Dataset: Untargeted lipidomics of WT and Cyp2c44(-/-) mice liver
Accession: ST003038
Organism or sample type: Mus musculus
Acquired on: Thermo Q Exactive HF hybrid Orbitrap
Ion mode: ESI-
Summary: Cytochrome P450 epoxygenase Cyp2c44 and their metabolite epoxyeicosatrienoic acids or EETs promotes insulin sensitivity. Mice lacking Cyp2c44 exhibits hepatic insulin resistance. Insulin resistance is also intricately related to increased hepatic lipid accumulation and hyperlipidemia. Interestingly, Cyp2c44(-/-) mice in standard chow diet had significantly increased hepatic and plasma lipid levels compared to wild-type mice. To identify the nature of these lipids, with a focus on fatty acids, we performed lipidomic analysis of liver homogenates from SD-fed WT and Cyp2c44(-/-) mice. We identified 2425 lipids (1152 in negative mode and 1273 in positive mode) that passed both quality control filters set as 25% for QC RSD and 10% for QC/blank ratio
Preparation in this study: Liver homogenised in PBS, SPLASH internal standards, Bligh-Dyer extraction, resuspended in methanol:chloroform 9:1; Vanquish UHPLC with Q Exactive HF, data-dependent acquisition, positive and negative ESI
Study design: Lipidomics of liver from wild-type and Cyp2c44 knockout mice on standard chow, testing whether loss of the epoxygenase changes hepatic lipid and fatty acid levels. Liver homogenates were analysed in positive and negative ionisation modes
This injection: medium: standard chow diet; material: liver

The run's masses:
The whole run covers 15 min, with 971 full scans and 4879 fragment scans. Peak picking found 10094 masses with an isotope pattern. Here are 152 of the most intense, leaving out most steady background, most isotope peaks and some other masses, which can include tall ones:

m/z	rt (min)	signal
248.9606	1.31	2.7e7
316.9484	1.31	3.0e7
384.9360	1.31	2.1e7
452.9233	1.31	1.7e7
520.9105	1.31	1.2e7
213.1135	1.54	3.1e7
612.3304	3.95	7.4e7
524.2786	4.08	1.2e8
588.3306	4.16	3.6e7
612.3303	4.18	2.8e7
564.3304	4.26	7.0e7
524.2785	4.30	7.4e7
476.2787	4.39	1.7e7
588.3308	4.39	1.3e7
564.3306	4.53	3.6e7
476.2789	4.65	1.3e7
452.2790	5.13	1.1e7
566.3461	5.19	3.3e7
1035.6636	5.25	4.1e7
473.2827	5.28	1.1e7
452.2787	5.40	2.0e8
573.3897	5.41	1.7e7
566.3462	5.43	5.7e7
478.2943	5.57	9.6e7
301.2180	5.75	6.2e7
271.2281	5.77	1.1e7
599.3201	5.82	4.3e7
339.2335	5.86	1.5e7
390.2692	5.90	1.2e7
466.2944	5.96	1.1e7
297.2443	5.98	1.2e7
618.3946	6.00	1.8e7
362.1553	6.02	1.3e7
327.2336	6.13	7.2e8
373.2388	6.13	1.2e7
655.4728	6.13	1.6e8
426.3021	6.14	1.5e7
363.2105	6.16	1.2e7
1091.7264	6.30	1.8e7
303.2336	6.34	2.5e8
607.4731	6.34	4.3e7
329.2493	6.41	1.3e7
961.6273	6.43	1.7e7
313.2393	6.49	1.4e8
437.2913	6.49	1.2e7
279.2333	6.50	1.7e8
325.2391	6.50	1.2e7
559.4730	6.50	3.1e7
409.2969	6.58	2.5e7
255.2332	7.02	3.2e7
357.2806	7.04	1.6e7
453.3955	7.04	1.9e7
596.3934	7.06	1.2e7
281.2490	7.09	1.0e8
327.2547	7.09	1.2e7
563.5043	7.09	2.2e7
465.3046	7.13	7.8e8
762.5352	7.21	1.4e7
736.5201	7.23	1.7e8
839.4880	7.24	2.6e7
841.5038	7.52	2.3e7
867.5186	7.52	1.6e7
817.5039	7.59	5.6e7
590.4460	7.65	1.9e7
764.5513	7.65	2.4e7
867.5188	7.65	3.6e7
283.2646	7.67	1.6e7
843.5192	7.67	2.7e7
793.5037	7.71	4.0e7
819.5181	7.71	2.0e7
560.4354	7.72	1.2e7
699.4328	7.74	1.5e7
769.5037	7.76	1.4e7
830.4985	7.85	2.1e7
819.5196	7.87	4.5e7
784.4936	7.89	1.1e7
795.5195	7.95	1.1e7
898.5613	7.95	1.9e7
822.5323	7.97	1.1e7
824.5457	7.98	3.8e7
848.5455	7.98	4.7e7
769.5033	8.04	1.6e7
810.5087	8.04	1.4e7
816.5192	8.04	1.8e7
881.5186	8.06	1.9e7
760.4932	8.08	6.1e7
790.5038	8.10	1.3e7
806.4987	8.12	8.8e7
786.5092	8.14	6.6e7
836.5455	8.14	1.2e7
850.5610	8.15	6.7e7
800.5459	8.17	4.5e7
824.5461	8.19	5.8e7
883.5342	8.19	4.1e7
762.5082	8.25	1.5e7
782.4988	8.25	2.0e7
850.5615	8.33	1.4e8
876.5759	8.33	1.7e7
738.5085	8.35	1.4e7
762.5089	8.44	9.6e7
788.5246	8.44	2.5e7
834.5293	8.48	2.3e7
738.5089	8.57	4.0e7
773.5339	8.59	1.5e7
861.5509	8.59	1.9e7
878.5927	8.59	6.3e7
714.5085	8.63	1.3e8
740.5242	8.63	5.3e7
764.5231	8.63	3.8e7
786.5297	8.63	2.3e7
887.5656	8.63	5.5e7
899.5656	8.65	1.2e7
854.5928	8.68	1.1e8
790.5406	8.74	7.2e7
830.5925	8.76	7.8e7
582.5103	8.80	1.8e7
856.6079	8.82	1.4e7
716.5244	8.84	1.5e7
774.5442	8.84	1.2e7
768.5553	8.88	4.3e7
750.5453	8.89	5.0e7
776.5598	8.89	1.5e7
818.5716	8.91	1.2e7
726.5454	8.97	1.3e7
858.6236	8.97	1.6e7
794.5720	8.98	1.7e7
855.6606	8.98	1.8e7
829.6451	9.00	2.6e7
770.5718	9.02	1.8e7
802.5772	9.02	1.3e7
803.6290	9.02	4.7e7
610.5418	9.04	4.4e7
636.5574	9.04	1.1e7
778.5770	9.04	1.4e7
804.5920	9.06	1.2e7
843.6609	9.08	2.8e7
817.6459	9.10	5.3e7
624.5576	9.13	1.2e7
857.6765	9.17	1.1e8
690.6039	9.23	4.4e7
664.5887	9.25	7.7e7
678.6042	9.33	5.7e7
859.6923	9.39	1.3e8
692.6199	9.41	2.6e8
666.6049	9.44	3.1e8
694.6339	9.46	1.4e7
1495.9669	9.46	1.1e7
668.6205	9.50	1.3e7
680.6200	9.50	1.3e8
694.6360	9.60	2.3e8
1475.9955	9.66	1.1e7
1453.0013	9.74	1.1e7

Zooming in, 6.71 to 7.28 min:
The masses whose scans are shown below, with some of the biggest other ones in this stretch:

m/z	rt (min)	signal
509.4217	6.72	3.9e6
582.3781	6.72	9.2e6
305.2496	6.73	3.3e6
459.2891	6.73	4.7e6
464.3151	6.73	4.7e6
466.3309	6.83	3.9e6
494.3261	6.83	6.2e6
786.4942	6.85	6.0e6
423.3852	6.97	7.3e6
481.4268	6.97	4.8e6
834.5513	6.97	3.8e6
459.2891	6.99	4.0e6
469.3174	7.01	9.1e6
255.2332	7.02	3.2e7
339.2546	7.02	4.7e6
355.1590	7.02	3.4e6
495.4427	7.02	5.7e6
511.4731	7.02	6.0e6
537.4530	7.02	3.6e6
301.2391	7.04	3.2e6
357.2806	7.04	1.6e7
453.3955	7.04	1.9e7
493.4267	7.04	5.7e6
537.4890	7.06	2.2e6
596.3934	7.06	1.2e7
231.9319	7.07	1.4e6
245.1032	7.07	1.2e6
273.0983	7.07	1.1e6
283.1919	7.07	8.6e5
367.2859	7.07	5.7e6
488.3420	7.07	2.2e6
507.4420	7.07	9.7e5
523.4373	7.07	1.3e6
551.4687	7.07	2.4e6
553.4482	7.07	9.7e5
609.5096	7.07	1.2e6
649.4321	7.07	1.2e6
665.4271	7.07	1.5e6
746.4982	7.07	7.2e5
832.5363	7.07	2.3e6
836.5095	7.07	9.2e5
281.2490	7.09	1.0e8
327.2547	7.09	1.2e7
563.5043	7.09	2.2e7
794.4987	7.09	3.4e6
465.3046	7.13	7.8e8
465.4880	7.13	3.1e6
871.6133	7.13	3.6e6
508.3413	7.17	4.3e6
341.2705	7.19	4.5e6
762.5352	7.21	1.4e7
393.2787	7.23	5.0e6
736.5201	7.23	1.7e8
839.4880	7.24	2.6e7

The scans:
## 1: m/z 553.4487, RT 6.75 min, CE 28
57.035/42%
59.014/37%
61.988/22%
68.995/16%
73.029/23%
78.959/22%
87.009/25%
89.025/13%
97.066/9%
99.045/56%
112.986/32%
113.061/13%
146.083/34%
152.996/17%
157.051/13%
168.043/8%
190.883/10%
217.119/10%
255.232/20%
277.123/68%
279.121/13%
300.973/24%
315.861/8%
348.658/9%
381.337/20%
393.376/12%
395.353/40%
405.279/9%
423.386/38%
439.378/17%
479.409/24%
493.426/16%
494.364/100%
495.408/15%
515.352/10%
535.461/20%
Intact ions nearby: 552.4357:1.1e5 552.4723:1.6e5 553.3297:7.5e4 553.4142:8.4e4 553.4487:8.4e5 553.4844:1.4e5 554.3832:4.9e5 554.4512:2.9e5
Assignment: Tentative composition C33H61O6-.

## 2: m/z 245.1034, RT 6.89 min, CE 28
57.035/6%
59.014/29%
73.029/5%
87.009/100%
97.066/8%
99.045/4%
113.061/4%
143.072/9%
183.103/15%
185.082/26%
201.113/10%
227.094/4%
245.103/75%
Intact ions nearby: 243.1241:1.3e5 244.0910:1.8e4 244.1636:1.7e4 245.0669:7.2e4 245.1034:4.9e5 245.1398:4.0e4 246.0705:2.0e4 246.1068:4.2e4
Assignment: Composition C11H17O6-; not identified further.
Peak formulas, by exact mass: 57.035 C3H5O- (C8H12O5 lost) | 59.014 C2H3O2- (C9H14O4 lost) | 73.029 C3H5O2- (C8H12O4 lost) | 87.009 C3H3O3- (C8H14O3 lost) | 97.066 C6H9O- (C5H8O5 lost) | 99.045 C5H7O2- (C6H10O4 lost) | 113.061 C6H9O2- (C5H8O4 lost) | 143.072 C7H11O3- (C4H6O3 lost) | 183.103 C10H15O3- (CH2O3 lost) | 185.082 C9H13O4- (C2H4O2 lost) | 201.113 C10H17O4- (CO2 lost) | 227.094 C11H15O5- (H2O lost) | 245.103 precursor

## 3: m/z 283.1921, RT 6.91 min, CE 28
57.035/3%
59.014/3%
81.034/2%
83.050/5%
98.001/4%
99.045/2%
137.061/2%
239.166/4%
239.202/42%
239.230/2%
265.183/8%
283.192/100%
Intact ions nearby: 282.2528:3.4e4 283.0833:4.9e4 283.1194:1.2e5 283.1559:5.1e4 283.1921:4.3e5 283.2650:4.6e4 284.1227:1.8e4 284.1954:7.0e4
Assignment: Likely formula C16H28O4 ([M-H]-, ion C16H27O4-).
Peak formulas, by exact mass: 57.035 C3H5O- | 59.014 C2H3O2- | 81.034 C5H5O- | 83.050 C5H7O- | 99.045 C5H7O2- (C11H20O2 lost) | 137.061 C8H9O2- (C8H18O2 lost) | 239.166 C14H23O3- (C2H4O lost) | 239.202 C15H27O2- (CO2 lost) | 283.192 precursor

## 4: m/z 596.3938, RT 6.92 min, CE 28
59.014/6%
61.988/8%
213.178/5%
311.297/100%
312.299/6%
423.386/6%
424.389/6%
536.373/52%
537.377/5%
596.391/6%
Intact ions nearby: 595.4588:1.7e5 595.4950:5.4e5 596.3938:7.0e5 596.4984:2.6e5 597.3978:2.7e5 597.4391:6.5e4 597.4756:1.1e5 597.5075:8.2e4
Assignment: Level 3: LPC 20:0 | C28H58NO7P | [M+HCOO]-. Branching and the place of the chain on the backbone are not determined.
Peak formulas, by exact mass: 59.014 C2H3O2- | 311.297 C20H39O2- | 423.386 C27H51O3- (C2H8NO6P lost) | 536.373 C27H55NO7P- (C2H4O2 lost) | 596.391 precursor

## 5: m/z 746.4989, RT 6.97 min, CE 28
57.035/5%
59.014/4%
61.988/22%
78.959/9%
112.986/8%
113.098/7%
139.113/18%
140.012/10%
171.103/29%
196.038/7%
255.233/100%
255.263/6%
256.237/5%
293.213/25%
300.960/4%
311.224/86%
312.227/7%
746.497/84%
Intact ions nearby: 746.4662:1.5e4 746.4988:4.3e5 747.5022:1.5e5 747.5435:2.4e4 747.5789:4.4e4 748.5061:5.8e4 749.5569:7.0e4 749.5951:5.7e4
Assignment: Composition C39H73NO10P-; not identified further.
Peak formulas, by exact mass: 57.035 C3H5O- | 59.014 C2H3O2- | 78.959 O3P- | 113.098 C7H13O- | 139.113 C9H15O- | 140.012 C2H7NO4P- | 171.103 C9H15O3- | 196.038 C5H11NO5P- | 255.233 C16H31O2- | 293.213 C18H29O3- | 311.224 C18H31O4- | 746.497 precursor

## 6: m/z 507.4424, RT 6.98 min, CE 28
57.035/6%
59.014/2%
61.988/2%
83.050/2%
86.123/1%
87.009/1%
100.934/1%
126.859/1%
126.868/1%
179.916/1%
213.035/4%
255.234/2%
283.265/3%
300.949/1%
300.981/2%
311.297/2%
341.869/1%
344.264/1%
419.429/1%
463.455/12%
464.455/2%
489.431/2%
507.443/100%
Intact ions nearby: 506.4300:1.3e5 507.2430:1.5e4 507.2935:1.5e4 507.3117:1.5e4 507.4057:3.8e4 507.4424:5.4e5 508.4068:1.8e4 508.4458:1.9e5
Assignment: Composition C32H59O4-; not identified further.
Peak formulas, by exact mass: 57.035 C3H5O- | 59.014 C2H3O2- | 83.050 C5H7O- | 87.009 C3H3O3- | 255.234 C16H31O2- | 283.265 C18H35O2- | 311.297 C20H39O2- (C12H20O2 lost) | 463.455 C31H59O2- (CO2 lost) | 489.431 C32H57O3- (H2O lost) | 507.443 precursor

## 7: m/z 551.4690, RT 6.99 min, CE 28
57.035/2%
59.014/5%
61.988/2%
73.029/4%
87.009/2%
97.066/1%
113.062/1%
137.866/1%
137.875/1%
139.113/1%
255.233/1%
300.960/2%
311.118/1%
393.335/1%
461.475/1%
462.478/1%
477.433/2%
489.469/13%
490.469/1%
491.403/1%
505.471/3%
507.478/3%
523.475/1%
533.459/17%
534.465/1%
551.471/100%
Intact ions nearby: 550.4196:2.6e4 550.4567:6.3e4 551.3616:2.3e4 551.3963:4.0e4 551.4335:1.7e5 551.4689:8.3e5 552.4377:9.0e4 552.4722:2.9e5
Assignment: Composition C34H63O5-; not identified further.
Peak formulas, by exact mass: 57.035 C3H5O- | 59.014 C2H3O2- | 73.029 C3H5O2- | 87.009 C3H3O3- | 97.066 C6H9O- | 113.062 C6H9O2- | 139.113 C9H15O- | 255.233 C16H31O2- | 461.475 C32H61O- (C2H2O4 lost) | 477.433 C31H57O3- (C3H6O2 lost) | 489.469 C33H61O2- (CH2O3 lost) | 507.478 C33H63O3- (CO2 lost) | 523.475 C33H63O4- (CO lost) | 533.459 C34H61O4- (H2O lost) | 551.471 precursor

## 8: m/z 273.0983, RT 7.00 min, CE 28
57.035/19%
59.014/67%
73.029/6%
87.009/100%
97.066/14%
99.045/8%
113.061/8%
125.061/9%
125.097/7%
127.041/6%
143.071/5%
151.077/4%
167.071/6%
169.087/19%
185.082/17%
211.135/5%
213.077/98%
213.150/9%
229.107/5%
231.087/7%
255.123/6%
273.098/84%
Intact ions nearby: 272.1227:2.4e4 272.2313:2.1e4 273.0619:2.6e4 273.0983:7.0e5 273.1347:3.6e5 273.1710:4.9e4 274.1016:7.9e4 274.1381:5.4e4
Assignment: Composition C12H17O7-; not identified further.
Peak formulas, by exact mass: 57.035 C3H5O- | 59.014 C2H3O2- | 87.009 C3H3O3- (C9H14O4 lost) | 97.066 C6H9O- (C6H8O6 lost) | 99.045 C5H7O2- (C7H10O5 lost) | 113.061 C6H9O2- (C6H8O5 lost) | 125.061 C7H9O2- (C5H8O5 lost) | 125.097 C8H13O- (C4H4O6 lost) | 127.041 C6H7O3- (C6H10O4 lost) | 143.071 C7H11O3- (C5H6O4 lost) | 151.077 C9H11O2- (C3H6O5 lost) | 169.087 C9H13O3- (C3H4O4 lost) | 185.082 C9H13O4- (C3H4O3 lost) | 213.077 C10H13O5- (C2H4O2 lost) | 273.098 precursor

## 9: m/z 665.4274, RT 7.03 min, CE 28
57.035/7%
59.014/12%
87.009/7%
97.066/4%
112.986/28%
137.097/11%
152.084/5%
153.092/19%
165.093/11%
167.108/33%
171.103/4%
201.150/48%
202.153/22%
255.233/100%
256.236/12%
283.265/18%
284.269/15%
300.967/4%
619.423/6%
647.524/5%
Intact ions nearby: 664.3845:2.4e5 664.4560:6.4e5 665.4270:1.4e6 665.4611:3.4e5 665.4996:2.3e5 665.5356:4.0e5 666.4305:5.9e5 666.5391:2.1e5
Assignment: By mass alone: 165.093 C10H13O2-, 137.097 C9H13O-, 87.009 C3H3O3-, 59.014 C2H3O2-, 57.035 C3H5O-.

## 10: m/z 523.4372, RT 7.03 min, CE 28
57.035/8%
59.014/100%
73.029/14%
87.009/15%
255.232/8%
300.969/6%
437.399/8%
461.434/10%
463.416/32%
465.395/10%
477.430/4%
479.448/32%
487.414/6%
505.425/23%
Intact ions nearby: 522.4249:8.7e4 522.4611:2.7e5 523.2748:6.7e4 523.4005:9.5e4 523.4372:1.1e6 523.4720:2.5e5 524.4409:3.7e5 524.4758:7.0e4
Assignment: Composition C32H59O5-; not identified further.
Peak formulas, by exact mass: 57.035 C3H5O- | 59.014 C2H3O2- | 73.029 C3H5O2- | 87.009 C3H3O3- | 463.416 C30H55O3- (C2H4O2 lost) | 465.395 C29H53O4- (C3H6O lost) | 479.448 C31H59O3- (CO2 lost) | 505.425 C32H57O4- (H2O lost)

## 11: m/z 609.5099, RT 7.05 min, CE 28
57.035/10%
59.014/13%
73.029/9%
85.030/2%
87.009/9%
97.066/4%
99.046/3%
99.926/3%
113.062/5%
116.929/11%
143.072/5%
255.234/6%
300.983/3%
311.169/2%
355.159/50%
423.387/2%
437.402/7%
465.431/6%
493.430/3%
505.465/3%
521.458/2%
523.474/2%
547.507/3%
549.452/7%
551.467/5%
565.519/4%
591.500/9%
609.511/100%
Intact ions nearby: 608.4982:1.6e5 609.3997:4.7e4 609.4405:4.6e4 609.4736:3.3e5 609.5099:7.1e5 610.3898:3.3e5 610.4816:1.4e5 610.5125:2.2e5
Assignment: Tentative composition C37H69O6-. Another ion of the same compound would help confirm this.
Peak formulas, by exact mass: 57.035 C3H5O- | 59.014 C2H3O2- | 73.029 C3H5O2- | 85.030 C4H5O2- | 87.009 C3H3O3- | 97.066 C6H9O- | 99.046 C5H7O2- | 143.072 C7H11O3- | 255.234 C16H31O2- | 423.387 C27H51O3- (C10H18O3 lost) | 437.402 C28H53O3- (C9H16O3 lost) | 465.431 C30H57O3- (C7H12O3 lost) | 505.465 C33H61O3- (C4H8O3 lost) | 521.458 C33H61O4- (C4H8O2 lost) | 523.474 C33H63O4- (C4H6O2 lost) | 549.452 C34H61O5- (C3H8O lost) | 551.467 C34H63O5- (C3H6O lost) | 565.519 C36H69O4- (CO2 lost) | 591.500 C37H67O5- (H2O lost) | 609.511 precursor

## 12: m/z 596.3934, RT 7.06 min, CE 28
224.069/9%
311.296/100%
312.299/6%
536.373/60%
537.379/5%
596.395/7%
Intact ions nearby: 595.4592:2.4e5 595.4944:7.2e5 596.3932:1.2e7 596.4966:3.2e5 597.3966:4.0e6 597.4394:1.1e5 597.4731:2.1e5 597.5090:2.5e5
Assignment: Fragments are those of a lysophosphatidylcholine. Mass fits LPC 20:0, C28H58NO7P, as [M+HCOO]-.
Peak formulas, by exact mass: 224.069 C7H15NO5P- | 311.296 C20H39O2- | 536.373 C27H55NO7P- (C2H4O2 lost) | 596.395 precursor

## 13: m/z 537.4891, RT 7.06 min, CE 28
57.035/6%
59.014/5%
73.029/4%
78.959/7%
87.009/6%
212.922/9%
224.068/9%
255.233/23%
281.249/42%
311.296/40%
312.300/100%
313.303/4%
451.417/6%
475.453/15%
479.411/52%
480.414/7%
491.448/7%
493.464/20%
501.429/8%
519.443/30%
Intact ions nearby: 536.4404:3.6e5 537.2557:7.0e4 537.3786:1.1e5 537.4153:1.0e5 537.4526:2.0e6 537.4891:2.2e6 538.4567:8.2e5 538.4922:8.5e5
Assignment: Composition C34H65O4-; not identified further. The spectrum may be mixed.
Peak formulas, by exact mass: 57.035 C3H5O- | 59.014 C2H3O2- | 73.029 C3H5O2- | 87.009 C3H3O3- | 255.233 C16H31O2- | 281.249 C18H33O2- | 311.296 C20H39O2- | 451.417 C29H55O3- (C5H10O lost) | 475.453 C32H59O2- (C2H6O2 lost) | 479.411 C30H55O4- (C4H10 lost) | 491.448 C32H59O3- (C2H6O lost) | 493.464 C32H61O3- (C2H4O lost)

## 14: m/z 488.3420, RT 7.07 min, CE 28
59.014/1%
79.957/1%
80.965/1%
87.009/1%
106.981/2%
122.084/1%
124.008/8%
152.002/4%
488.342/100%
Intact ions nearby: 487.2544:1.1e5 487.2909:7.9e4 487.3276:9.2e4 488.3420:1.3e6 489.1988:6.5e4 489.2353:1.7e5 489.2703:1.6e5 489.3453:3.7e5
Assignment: A weak lead: FA 24:1;O amide of taurine, C26H51NO5S, [M-H]-.
Peak formulas, by exact mass: 59.014 C2H3O2- | 80.965 HO3S- | 87.009 C3H3O3- | 106.981 C2H3O3S- | 124.008 C2H6NO3S- | 152.002 C3H6NO4S- | 488.342 precursor

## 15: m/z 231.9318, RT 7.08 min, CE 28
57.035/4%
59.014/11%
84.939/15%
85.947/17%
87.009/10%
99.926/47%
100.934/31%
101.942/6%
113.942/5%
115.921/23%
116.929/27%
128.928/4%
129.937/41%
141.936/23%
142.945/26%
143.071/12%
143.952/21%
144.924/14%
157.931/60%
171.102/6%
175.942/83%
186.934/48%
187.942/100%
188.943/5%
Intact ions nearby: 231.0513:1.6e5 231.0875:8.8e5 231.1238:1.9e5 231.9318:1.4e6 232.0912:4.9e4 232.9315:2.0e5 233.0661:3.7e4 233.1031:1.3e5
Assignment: Reads as inorganic or metal-containing ion.

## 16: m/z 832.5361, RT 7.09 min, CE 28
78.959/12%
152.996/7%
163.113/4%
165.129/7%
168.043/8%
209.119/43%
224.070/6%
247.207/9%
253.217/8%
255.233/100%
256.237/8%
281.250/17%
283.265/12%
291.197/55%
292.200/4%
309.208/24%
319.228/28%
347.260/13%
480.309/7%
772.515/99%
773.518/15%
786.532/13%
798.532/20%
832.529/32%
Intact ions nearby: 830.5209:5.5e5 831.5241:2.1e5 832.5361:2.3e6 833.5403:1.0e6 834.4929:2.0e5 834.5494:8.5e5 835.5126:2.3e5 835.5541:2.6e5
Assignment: Tentative composition C43H79NO12P-.
Peak formulas, by exact mass: 78.959 O3P- | 152.996 C3H6O5P- | 163.113 C11H15O- | 165.129 C11H17O- | 168.043 C4H11NO4P- | 209.119 C12H17O3- | 224.070 C7H15NO5P- | 247.207 C17H27O- | 253.217 C16H29O2- | 255.233 C16H31O2- | 281.250 C18H33O2- | 283.265 C18H35O2- | 291.197 C18H27O3- | 309.208 C18H29O4- | 319.228 C20H31O3- | 347.260 C22H35O3- | 480.309 C23H47NO7P- | 772.515 C41H75NO10P- (C2H4O2 lost) | 786.532 C42H77NO10P- (CH2O2 lost) | 832.529 precursor

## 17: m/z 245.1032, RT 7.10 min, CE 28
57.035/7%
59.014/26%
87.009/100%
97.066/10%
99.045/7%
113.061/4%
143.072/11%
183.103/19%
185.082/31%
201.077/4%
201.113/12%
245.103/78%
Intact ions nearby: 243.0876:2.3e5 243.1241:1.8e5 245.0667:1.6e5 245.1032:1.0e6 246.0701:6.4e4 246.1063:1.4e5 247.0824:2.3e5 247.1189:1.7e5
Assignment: Composition C11H17O6-; not identified further.
Peak formulas, by exact mass: 57.035 C3H5O- (C8H12O5 lost) | 59.014 C2H3O2- (C9H14O4 lost) | 87.009 C3H3O3- (C8H14O3 lost) | 97.066 C6H9O- (C5H8O5 lost) | 99.045 C5H7O2- (C6H10O4 lost) | 113.061 C6H9O2- (C5H8O4 lost) | 143.072 C7H11O3- (C4H6O3 lost) | 183.103 C10H15O3- (CH2O3 lost) | 185.082 C9H13O4- (C2H4O2 lost) | 201.077 C9H13O5- (C2H4O lost) | 201.113 C10H17O4- (CO2 lost) | 245.103 precursor

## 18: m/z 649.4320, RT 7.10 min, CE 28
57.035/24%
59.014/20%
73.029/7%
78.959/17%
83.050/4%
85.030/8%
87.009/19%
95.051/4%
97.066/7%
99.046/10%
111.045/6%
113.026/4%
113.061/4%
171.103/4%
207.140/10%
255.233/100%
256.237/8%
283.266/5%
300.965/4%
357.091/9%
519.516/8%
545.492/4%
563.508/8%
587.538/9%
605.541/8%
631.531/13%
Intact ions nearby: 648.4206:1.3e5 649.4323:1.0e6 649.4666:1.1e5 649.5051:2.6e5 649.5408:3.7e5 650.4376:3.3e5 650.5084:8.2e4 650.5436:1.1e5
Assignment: Tentative composition C37H61O9-. This scan alone may not settle the call.
Peak formulas, by exact mass: 57.035 C3H5O- | 59.014 C2H3O2- | 73.029 C3H5O2- | 83.050 C5H7O- | 85.030 C4H5O2- | 87.009 C3H3O3- | 95.051 C6H7O- | 97.066 C6H9O- | 99.046 C5H7O2- | 111.045 C6H7O2- | 113.026 C5H5O3- | 113.061 C6H9O2- | 171.103 C9H15O3- | 207.140 C13H19O2- | 255.233 C16H31O2- | 283.266 C18H35O2-

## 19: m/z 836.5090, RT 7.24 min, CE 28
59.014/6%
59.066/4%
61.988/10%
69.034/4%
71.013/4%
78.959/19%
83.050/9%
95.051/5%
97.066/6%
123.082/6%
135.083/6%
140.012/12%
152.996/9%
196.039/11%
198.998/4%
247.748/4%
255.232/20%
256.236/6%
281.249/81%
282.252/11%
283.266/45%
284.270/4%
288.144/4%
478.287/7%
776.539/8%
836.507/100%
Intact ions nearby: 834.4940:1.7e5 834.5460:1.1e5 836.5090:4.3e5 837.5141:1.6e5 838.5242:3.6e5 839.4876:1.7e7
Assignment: Tentative composition C43H76NNaO11P-. Another ion of the same compound would help confirm this.
Peak formulas, by exact mass: 59.014 C2H3O2- | 71.013 C3H3O2- | 78.959 O3P- | 83.050 C5H7O- | 95.051 C6H7O- | 97.066 C6H9O- | 123.082 C8H11O- | 135.083 C9H11O- | 255.232 C16H31O2- | 281.249 C18H33O2- | 283.266 C18H35O2- | 288.144 C11H23NNaO6- | 836.507 precursor

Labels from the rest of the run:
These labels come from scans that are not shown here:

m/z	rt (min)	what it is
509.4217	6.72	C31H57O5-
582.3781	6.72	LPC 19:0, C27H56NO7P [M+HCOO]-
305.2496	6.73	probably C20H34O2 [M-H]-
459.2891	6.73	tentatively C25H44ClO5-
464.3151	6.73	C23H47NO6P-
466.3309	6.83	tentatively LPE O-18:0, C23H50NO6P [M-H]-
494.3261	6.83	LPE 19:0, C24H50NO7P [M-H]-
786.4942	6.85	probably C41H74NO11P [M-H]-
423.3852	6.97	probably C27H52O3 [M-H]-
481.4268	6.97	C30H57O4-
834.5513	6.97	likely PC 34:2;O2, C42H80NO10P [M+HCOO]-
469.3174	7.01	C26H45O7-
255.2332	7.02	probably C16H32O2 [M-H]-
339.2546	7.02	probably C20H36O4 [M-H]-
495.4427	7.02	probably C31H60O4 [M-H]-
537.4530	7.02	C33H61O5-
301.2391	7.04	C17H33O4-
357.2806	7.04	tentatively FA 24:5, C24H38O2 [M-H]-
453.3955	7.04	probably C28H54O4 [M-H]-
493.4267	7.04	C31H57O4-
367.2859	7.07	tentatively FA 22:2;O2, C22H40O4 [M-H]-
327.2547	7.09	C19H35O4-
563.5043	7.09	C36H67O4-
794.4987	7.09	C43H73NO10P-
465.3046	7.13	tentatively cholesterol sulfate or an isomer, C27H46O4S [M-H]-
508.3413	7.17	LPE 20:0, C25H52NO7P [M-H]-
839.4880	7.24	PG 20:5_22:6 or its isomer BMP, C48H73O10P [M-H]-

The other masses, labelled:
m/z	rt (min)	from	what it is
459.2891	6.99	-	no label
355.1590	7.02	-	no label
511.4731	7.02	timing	probably [2M-H]- of the molecule that gives 255.2332 (C16H32O2)
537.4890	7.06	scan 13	C34H65O4- (the spectrum may be mixed)
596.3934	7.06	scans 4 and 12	LPC 20:0, C28H58NO7P [M+HCOO]-
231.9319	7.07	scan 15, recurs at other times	probably an inorganic or metal-containing ion (perhaps background, or a peak's tail)
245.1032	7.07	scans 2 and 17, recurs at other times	C11H17O6- (perhaps background, or a peak's tail)
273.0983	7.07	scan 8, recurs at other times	C12H17O7- (perhaps background, or a peak's tail)
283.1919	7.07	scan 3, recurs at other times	probably C16H28O4 [M-H]- (perhaps background, or a peak's tail)
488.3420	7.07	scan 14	tentatively FA 24:1;O amide of taurine, C26H51NO5S [M-H]-
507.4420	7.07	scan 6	C32H59O4-
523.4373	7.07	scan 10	C32H59O5-
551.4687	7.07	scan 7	C34H63O5-
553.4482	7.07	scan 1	tentatively C33H61O6-
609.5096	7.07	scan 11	tentatively C37H69O6-
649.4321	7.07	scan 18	tentatively C37H61O9-
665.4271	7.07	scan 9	no label
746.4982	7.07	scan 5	C39H73NO10P-
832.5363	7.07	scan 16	tentatively C43H79NO12P-
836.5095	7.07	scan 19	tentatively C43H76NNaO11P-
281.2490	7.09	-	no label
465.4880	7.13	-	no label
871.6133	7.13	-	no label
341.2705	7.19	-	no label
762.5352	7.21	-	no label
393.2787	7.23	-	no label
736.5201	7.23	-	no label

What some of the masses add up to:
- At 7.02 min, 2 masses probably come from one molecule, C16H32O2: 255.2332 [M-H]- and 511.4731 [2M-H]-.